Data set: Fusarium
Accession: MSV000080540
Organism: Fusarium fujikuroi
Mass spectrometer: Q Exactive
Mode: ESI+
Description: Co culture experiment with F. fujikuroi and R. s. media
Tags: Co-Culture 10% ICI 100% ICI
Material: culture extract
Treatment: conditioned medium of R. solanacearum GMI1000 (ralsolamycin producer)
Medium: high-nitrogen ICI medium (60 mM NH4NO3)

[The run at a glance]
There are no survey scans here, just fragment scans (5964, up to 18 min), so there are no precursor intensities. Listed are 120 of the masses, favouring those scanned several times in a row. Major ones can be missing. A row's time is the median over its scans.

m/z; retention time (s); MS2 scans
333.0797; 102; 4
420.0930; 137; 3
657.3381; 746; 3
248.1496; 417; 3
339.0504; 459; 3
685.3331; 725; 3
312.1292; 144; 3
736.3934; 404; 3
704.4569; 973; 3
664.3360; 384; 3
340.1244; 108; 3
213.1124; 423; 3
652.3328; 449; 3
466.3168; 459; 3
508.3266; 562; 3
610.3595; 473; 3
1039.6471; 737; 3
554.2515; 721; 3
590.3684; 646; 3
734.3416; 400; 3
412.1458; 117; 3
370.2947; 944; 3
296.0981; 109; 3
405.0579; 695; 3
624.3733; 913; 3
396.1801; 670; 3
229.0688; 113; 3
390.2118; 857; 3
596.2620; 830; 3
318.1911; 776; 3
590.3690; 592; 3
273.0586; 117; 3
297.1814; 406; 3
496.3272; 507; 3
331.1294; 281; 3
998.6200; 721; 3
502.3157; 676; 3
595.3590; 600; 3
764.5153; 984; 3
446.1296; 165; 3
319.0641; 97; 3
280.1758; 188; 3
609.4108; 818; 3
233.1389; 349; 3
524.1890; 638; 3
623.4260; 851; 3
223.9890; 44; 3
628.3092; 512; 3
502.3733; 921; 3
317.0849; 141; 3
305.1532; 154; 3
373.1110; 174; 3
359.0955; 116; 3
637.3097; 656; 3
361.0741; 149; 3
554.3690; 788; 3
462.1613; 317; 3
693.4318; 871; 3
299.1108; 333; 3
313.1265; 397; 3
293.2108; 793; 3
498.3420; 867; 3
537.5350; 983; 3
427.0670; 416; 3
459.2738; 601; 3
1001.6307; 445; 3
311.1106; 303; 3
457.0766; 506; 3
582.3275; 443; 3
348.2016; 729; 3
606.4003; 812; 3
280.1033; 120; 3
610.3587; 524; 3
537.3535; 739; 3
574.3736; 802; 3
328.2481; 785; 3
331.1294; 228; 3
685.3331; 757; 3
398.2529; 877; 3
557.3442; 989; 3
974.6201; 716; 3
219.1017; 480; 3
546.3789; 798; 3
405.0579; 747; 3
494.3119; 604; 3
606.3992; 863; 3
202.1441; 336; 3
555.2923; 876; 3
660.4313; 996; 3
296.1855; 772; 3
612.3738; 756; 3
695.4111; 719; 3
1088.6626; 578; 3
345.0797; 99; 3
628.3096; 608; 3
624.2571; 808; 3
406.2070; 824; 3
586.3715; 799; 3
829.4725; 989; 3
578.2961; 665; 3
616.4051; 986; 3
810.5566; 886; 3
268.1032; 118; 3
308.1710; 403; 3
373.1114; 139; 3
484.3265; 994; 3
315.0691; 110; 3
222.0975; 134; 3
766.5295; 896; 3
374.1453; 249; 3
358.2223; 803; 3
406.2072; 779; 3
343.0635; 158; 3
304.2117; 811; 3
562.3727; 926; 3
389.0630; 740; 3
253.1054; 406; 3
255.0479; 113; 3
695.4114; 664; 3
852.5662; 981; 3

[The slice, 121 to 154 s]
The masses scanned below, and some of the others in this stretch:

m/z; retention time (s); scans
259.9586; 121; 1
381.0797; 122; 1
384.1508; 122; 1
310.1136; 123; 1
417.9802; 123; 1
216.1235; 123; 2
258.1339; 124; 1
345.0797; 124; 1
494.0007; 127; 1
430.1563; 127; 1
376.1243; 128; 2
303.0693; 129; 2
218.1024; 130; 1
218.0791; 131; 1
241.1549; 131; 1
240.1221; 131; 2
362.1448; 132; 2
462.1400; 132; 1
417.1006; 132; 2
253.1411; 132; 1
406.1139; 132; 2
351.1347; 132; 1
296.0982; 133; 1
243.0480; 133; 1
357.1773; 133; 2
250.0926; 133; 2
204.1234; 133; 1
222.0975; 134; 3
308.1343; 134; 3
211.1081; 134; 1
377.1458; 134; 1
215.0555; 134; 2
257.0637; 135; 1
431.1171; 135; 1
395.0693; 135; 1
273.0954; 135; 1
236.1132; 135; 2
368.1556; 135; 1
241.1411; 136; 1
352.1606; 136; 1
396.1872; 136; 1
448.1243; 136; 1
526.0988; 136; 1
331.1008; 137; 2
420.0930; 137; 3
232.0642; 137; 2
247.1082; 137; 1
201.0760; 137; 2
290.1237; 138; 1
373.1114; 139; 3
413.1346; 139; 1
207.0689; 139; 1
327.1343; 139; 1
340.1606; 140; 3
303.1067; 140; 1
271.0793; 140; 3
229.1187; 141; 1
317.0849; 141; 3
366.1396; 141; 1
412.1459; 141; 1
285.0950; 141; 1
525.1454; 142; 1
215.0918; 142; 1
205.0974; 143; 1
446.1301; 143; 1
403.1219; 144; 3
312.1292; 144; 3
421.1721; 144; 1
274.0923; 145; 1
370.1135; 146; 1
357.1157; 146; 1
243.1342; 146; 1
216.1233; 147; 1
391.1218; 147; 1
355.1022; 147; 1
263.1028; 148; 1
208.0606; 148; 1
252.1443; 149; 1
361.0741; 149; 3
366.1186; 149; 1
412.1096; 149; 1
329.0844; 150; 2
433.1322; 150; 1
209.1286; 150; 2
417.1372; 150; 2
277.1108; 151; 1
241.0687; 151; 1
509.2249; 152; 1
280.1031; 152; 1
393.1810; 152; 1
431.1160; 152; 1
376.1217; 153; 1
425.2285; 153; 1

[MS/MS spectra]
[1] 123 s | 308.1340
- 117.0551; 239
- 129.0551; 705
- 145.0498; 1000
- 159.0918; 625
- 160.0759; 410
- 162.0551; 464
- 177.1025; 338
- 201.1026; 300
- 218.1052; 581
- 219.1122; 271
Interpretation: Ion formula C12H22NO8+; adduct and structure open. Estimated probability 0.92.

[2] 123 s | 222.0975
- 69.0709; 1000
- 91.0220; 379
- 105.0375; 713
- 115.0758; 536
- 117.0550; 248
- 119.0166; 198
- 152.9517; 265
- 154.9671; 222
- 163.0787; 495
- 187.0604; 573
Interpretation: Losses from the precursor: H2O + NH3 to 187.0604. Ion formula probably C8H16NO6+. A better scan would help confirm this.

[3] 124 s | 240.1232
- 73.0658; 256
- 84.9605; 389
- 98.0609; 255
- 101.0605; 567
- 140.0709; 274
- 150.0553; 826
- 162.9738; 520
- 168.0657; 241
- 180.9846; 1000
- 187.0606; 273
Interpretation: Low-mass fragments fit 140.0709 C7H10NO2+, 101.0605 C5H9O2+, 98.0609 C5H8NO+. Formula: undetermined. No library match.

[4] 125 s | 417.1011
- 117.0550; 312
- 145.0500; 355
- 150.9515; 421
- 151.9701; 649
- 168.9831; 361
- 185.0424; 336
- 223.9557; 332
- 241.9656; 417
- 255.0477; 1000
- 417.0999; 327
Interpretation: Low-mass fragments fit 117.0550 C5H9O3+. Formula: undetermined. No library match.

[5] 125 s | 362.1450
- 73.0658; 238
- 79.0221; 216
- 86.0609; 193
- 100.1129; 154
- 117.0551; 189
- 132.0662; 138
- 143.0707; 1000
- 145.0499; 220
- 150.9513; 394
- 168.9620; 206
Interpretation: Low-mass fragments fit 132.0662 C5H10NO3+, 117.0551 C5H9O3+, 100.1129 C6H14N+, 86.0609 C4H8NO+, 73.0658 C4H9O+. Formula: undetermined. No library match.

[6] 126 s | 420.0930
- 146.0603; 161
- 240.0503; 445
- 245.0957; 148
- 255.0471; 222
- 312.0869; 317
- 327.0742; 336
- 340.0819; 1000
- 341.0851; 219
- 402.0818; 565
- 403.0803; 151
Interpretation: Formula: undetermined. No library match.

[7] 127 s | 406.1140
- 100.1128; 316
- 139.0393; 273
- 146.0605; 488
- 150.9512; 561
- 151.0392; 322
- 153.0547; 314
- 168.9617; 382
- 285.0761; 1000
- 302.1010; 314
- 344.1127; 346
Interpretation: Low-mass fragments fit 139.0393 C7H7O3+, 100.1128 C6H14N+. Formula: undetermined. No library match.

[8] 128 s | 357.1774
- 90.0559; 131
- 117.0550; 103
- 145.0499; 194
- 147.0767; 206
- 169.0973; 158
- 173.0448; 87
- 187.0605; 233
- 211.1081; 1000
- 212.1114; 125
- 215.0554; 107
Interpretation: Low-mass fragments fit 147.0767 C5H11N2O3+, 117.0550 C5H9O3+, 90.0559 C3H8NO2+. Formula: undetermined. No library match.

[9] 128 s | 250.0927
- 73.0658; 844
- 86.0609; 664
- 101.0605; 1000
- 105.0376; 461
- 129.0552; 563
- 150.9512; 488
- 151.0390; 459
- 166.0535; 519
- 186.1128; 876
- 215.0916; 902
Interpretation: Low-mass fragments fit 129.0552 C6H9O3+, 101.0605 C5H9O2+, 86.0609 C4H8NO+. Formula: undetermined. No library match.

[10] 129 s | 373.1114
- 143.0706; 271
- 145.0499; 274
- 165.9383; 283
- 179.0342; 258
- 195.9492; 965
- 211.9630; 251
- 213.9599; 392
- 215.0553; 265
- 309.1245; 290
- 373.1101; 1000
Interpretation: Formula: undetermined. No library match.

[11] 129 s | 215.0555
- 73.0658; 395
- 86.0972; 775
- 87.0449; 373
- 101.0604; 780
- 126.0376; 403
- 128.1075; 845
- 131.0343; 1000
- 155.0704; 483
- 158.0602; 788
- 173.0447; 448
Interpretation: Losses from the precursor: C2H2O to 173.0447. Low-mass fragments fit 101.0604 C5H9O2+, 87.0449 C4H7O2+. Formula: undetermined. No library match.

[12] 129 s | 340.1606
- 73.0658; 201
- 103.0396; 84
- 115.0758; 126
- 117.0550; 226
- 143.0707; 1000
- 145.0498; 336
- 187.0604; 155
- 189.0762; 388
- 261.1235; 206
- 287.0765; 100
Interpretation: Ion formula probably C13H26NO9+. This ion alone may not settle the call. Estimated probability 0.55.

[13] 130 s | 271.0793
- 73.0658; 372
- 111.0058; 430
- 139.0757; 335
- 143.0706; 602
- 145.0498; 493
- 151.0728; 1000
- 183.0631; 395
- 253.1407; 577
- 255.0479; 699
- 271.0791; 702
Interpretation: Formula: undetermined. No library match.

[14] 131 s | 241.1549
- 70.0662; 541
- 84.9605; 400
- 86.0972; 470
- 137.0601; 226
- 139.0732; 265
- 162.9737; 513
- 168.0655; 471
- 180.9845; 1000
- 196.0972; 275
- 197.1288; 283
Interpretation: Losses from the precursor: C2H7N to 196.0972. Low-mass fragments fit 86.0972 C5H12N+. Formula: undetermined. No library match.

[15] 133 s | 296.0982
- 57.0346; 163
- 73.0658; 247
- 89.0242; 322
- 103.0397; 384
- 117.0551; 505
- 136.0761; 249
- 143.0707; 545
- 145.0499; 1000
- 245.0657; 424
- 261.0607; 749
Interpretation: Low-mass fragments fit 117.0551 C5H9O3+, 103.0397 C4H7O3+, 89.0242 C3H5O3+. Formula: undetermined. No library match.

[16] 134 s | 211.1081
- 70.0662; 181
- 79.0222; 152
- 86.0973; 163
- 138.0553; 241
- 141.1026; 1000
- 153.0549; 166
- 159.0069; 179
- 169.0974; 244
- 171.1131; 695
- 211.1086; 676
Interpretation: Losses from the precursor: C2H2O to 169.0974. Ion formula probably C10H15N2O3+. This spectrum alone may not be enough to confirm it. Estimated probability 0.73.

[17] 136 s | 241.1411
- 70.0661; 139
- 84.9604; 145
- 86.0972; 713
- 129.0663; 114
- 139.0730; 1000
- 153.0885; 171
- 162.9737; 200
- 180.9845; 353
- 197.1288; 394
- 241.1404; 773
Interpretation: Formula: undetermined. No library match.

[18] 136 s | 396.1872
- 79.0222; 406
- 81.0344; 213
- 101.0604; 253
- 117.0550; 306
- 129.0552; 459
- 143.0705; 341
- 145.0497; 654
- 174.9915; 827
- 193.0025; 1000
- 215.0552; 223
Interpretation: Low-mass fragments fit 129.0552 C6H9O3+, 117.0550 C5H9O3+, 101.0604 C5H9O2+, 81.0344 C5H5O+. Formula: undetermined. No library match.

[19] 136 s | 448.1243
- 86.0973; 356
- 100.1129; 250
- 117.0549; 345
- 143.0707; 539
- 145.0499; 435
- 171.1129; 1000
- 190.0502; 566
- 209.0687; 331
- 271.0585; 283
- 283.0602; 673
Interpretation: Low-mass fragments fit 117.0549 C5H9O3+, 100.1129 C6H14N+, 86.0973 C5H12N+. Formula: undetermined. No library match.

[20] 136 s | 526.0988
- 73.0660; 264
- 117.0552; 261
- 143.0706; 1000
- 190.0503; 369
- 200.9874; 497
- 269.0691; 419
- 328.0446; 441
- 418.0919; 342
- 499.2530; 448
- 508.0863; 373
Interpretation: Low-mass fragments fit 117.0552 C5H9O3+. Formula: undetermined. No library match.

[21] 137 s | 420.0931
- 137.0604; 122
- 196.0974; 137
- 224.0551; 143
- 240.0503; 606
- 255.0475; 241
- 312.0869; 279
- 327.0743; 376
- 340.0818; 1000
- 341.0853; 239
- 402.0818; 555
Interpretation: Formula: undetermined. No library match.

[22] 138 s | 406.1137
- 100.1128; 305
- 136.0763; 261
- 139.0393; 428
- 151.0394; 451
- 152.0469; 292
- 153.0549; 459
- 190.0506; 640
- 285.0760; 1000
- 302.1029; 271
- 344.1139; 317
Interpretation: Low-mass fragments fit 139.0393 C7H7O3+, 136.0763 C8H10NO+, 100.1128 C6H14N+. Formula candidates: C19H20NO9+ 0.70. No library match.

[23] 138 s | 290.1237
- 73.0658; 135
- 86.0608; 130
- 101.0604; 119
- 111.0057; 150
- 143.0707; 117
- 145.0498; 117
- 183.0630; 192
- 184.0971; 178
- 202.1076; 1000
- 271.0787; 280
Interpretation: C12H20NO7+; most likely C12H19NO7 as [M+H]+. No structure assigned. Estimated probability 0.85.

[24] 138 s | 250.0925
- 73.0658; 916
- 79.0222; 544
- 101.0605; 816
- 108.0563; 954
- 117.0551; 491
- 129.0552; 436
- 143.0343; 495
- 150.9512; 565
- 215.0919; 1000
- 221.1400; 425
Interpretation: Low-mass fragments fit 129.0552 C6H9O3+, 117.0551 C5H9O3+, 108.0563 C5H6N3+, 101.0605 C5H9O2+. Formula: undetermined. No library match.

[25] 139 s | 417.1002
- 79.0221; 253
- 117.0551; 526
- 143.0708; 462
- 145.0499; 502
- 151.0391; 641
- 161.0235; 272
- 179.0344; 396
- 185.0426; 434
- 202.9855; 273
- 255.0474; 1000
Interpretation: Losses from the precursor: C6H10O5 to 255.0474. Low-mass fragments fit 117.0551 C5H9O3+. Formula: undetermined. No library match.

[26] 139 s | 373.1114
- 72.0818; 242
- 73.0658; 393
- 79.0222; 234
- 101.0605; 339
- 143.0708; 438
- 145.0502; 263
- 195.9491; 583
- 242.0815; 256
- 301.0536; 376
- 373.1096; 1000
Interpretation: Low-mass fragments fit 145.0502 C6H9O4+, 101.0605 C5H9O2+. Formula: undetermined. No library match.

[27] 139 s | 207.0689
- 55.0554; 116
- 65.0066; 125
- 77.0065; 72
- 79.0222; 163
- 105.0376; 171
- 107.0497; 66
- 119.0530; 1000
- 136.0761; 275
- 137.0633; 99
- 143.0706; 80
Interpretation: Ion formula probably C8H15O4S+. Estimated probability 0.54.

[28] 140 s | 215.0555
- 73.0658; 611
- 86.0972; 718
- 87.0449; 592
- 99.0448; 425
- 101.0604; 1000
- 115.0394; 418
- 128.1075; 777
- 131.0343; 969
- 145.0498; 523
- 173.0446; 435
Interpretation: Losses from the precursor: C2H2O to 173.0446. Low-mass fragments fit 115.0394 C5H7O3+, 101.0604 C5H9O2+, 99.0448 C5H7O2+, 87.0449 C4H7O2+. Formula: undetermined. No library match.

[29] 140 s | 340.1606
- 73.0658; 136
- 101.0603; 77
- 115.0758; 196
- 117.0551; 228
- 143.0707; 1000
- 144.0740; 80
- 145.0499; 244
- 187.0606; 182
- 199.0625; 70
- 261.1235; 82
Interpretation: Ion formula probably C13H26NO9+. This ion alone may not settle the call. Estimated probability 0.57.

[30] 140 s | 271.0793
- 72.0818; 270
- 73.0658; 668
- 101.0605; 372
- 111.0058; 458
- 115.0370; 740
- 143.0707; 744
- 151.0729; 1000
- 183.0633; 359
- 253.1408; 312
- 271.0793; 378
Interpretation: Low-mass fragments fit 101.0605 C5H9O2+. Formula: undetermined. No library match.

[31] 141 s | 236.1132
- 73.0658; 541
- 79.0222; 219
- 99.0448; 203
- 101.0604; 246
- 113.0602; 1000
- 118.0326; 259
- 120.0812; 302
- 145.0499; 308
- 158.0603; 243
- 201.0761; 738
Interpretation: Losses from the precursor: H2O + NH3 to 201.0761, C3H9NO2 to 145.0499. Ion formula probably C9H18NO6+. Estimated probability 0.72.

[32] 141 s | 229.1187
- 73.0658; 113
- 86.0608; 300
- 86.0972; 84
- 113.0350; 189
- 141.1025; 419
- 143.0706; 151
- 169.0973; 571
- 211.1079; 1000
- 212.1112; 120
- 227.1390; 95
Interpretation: C10H17N2O4+; most likely C10H16N2O4 as [M+H]+. No structure assigned. Estimated probability 0.99. Likely class: Carboxylic acids and derivatives.

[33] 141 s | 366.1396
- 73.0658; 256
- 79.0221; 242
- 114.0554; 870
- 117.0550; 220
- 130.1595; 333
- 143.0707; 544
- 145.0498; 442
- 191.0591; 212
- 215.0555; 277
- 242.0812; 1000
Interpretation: Ion formula probably C14H24NO10+. This ion alone may not settle the call. Estimated probability 0.71.

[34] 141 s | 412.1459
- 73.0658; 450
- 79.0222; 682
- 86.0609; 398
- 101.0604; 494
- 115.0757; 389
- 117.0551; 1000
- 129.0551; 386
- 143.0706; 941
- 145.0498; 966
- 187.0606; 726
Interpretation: Low-mass fragments fit 129.0551 C6H9O3+, 117.0551 C5H9O3+, 115.0757 C6H11O2+, 101.0604 C5H9O2+, 86.0609 C4H8NO+. Formula: undetermined. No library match.

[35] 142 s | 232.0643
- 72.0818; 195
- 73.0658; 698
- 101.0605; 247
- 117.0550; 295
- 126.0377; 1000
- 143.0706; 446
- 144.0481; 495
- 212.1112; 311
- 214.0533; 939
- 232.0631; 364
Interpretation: Low-mass fragments fit 117.0550 C5H9O3+, 101.0605 C5H9O2+. Formula: undetermined. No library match.

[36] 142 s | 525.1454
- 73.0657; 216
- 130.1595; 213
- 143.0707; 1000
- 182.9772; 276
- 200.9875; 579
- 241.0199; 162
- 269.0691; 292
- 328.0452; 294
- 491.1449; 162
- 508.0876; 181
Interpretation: Low-mass fragments fit 130.1595 C8H20N+, 73.0657 C4H9O+. Formula candidates: C21H25N4O12+ 0.20. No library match.

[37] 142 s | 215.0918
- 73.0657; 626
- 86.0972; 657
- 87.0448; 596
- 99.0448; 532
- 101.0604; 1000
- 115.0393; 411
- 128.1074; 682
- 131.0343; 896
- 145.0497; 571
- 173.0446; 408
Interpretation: Losses from the precursor: C3H6 to 173.0446. Low-mass fragments fit 115.0393 C5H7O3+, 101.0604 C5H9O2+, 99.0448 C5H7O2+, 87.0448 C4H7O2+, 73.0657 C4H9O+. Formula: undetermined. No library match.

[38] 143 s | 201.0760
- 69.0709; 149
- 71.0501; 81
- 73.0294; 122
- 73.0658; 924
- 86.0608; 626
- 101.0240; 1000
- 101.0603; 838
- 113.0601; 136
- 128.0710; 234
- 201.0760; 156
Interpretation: Ion formula probably C9H13O5+. A better scan would help confirm this. Estimated probability 0.73.

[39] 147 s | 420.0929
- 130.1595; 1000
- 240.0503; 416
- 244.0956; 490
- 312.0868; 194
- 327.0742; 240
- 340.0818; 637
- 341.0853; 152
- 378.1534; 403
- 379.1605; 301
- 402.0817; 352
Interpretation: Low-mass fragments fit 130.1595 C8H20N+. Formula candidates: C20H22NO5S2+ 0.31. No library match.

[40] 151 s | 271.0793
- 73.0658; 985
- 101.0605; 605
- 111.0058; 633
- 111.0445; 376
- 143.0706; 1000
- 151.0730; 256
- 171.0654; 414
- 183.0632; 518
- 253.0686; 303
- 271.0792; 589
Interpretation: Low-mass fragments fit 111.0445 C6H7O2+, 101.0605 C5H9O2+. Formula: undetermined. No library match.

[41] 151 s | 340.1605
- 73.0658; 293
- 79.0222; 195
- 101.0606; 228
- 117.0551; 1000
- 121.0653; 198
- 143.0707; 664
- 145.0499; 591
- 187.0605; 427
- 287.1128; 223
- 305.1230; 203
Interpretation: Ion formula probably C13H26NO9+. This ion alone may not settle the call. Estimated probability 0.71.

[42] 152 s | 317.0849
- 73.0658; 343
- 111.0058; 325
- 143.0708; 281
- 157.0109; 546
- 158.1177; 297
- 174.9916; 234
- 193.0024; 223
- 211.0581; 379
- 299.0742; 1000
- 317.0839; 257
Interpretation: Formula: undetermined. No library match.

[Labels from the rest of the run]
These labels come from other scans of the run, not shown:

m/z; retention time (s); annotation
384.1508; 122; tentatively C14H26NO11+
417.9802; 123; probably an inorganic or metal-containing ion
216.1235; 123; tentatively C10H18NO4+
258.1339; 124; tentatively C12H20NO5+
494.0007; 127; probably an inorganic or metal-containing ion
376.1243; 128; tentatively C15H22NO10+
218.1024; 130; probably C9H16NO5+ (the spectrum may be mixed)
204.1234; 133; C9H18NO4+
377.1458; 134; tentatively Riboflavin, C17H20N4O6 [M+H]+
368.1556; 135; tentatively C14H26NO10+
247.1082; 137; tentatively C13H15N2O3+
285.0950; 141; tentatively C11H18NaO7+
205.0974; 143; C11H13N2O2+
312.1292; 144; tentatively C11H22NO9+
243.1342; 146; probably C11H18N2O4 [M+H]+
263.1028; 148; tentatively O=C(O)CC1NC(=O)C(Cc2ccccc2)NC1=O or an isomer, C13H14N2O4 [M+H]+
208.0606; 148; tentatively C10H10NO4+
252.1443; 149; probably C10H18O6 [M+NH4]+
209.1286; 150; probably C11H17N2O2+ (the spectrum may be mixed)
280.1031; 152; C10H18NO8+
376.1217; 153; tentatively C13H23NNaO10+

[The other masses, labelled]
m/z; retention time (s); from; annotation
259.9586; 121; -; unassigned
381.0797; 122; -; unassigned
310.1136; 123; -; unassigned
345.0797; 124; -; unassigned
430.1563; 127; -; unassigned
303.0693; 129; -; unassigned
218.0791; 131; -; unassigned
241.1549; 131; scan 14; unassigned
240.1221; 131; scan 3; unassigned
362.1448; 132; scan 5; unassigned
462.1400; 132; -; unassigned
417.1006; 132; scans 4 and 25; unassigned
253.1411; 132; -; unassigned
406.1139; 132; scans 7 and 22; unassigned
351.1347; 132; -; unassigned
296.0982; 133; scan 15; unassigned
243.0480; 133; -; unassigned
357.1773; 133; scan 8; unassigned
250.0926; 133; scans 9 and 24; unassigned
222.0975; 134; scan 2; tentatively C8H16NO6+
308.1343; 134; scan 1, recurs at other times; C12H22NO8+ (perhaps background, or a peak's tail)
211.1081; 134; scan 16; tentatively C10H15N2O3+
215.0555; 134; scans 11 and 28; unassigned
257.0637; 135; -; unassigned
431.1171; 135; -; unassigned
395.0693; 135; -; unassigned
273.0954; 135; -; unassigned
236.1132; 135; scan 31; tentatively C9H18NO6+
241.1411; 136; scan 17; unassigned
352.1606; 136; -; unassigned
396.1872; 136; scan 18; unassigned
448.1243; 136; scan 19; unassigned
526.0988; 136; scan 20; unassigned
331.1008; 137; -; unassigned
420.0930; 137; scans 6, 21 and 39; unassigned
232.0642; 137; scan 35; unassigned
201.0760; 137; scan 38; tentatively C9H13O5+
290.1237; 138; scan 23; probably C12H19NO7 [M+H]+
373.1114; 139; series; likely a PEG-type polymer or detergent, in a series with steps of C2H4O
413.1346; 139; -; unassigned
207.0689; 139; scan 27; tentatively C8H15O4S+
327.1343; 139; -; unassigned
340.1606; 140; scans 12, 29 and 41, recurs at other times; tentatively C13H26NO9+ (perhaps background, or a peak's tail)
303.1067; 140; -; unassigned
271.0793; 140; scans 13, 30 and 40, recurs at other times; unassigned (perhaps background, or a peak's tail)
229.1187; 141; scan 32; probably C10H16N2O4 [M+H]+
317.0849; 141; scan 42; unassigned
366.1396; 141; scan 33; tentatively C14H24NO10+
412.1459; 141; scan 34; unassigned
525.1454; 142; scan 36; unassigned
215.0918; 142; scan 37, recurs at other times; unassigned (perhaps background, or a peak's tail)
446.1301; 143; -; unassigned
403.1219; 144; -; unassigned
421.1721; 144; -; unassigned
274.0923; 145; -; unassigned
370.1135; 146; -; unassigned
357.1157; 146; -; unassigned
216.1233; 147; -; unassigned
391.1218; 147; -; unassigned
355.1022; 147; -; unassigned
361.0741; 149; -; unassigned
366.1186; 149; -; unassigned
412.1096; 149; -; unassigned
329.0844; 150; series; likely a PEG-type polymer or detergent, in a series with steps of C2H4O
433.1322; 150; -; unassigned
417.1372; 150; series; likely a PEG-type polymer or detergent, in a series with steps of C2H4O
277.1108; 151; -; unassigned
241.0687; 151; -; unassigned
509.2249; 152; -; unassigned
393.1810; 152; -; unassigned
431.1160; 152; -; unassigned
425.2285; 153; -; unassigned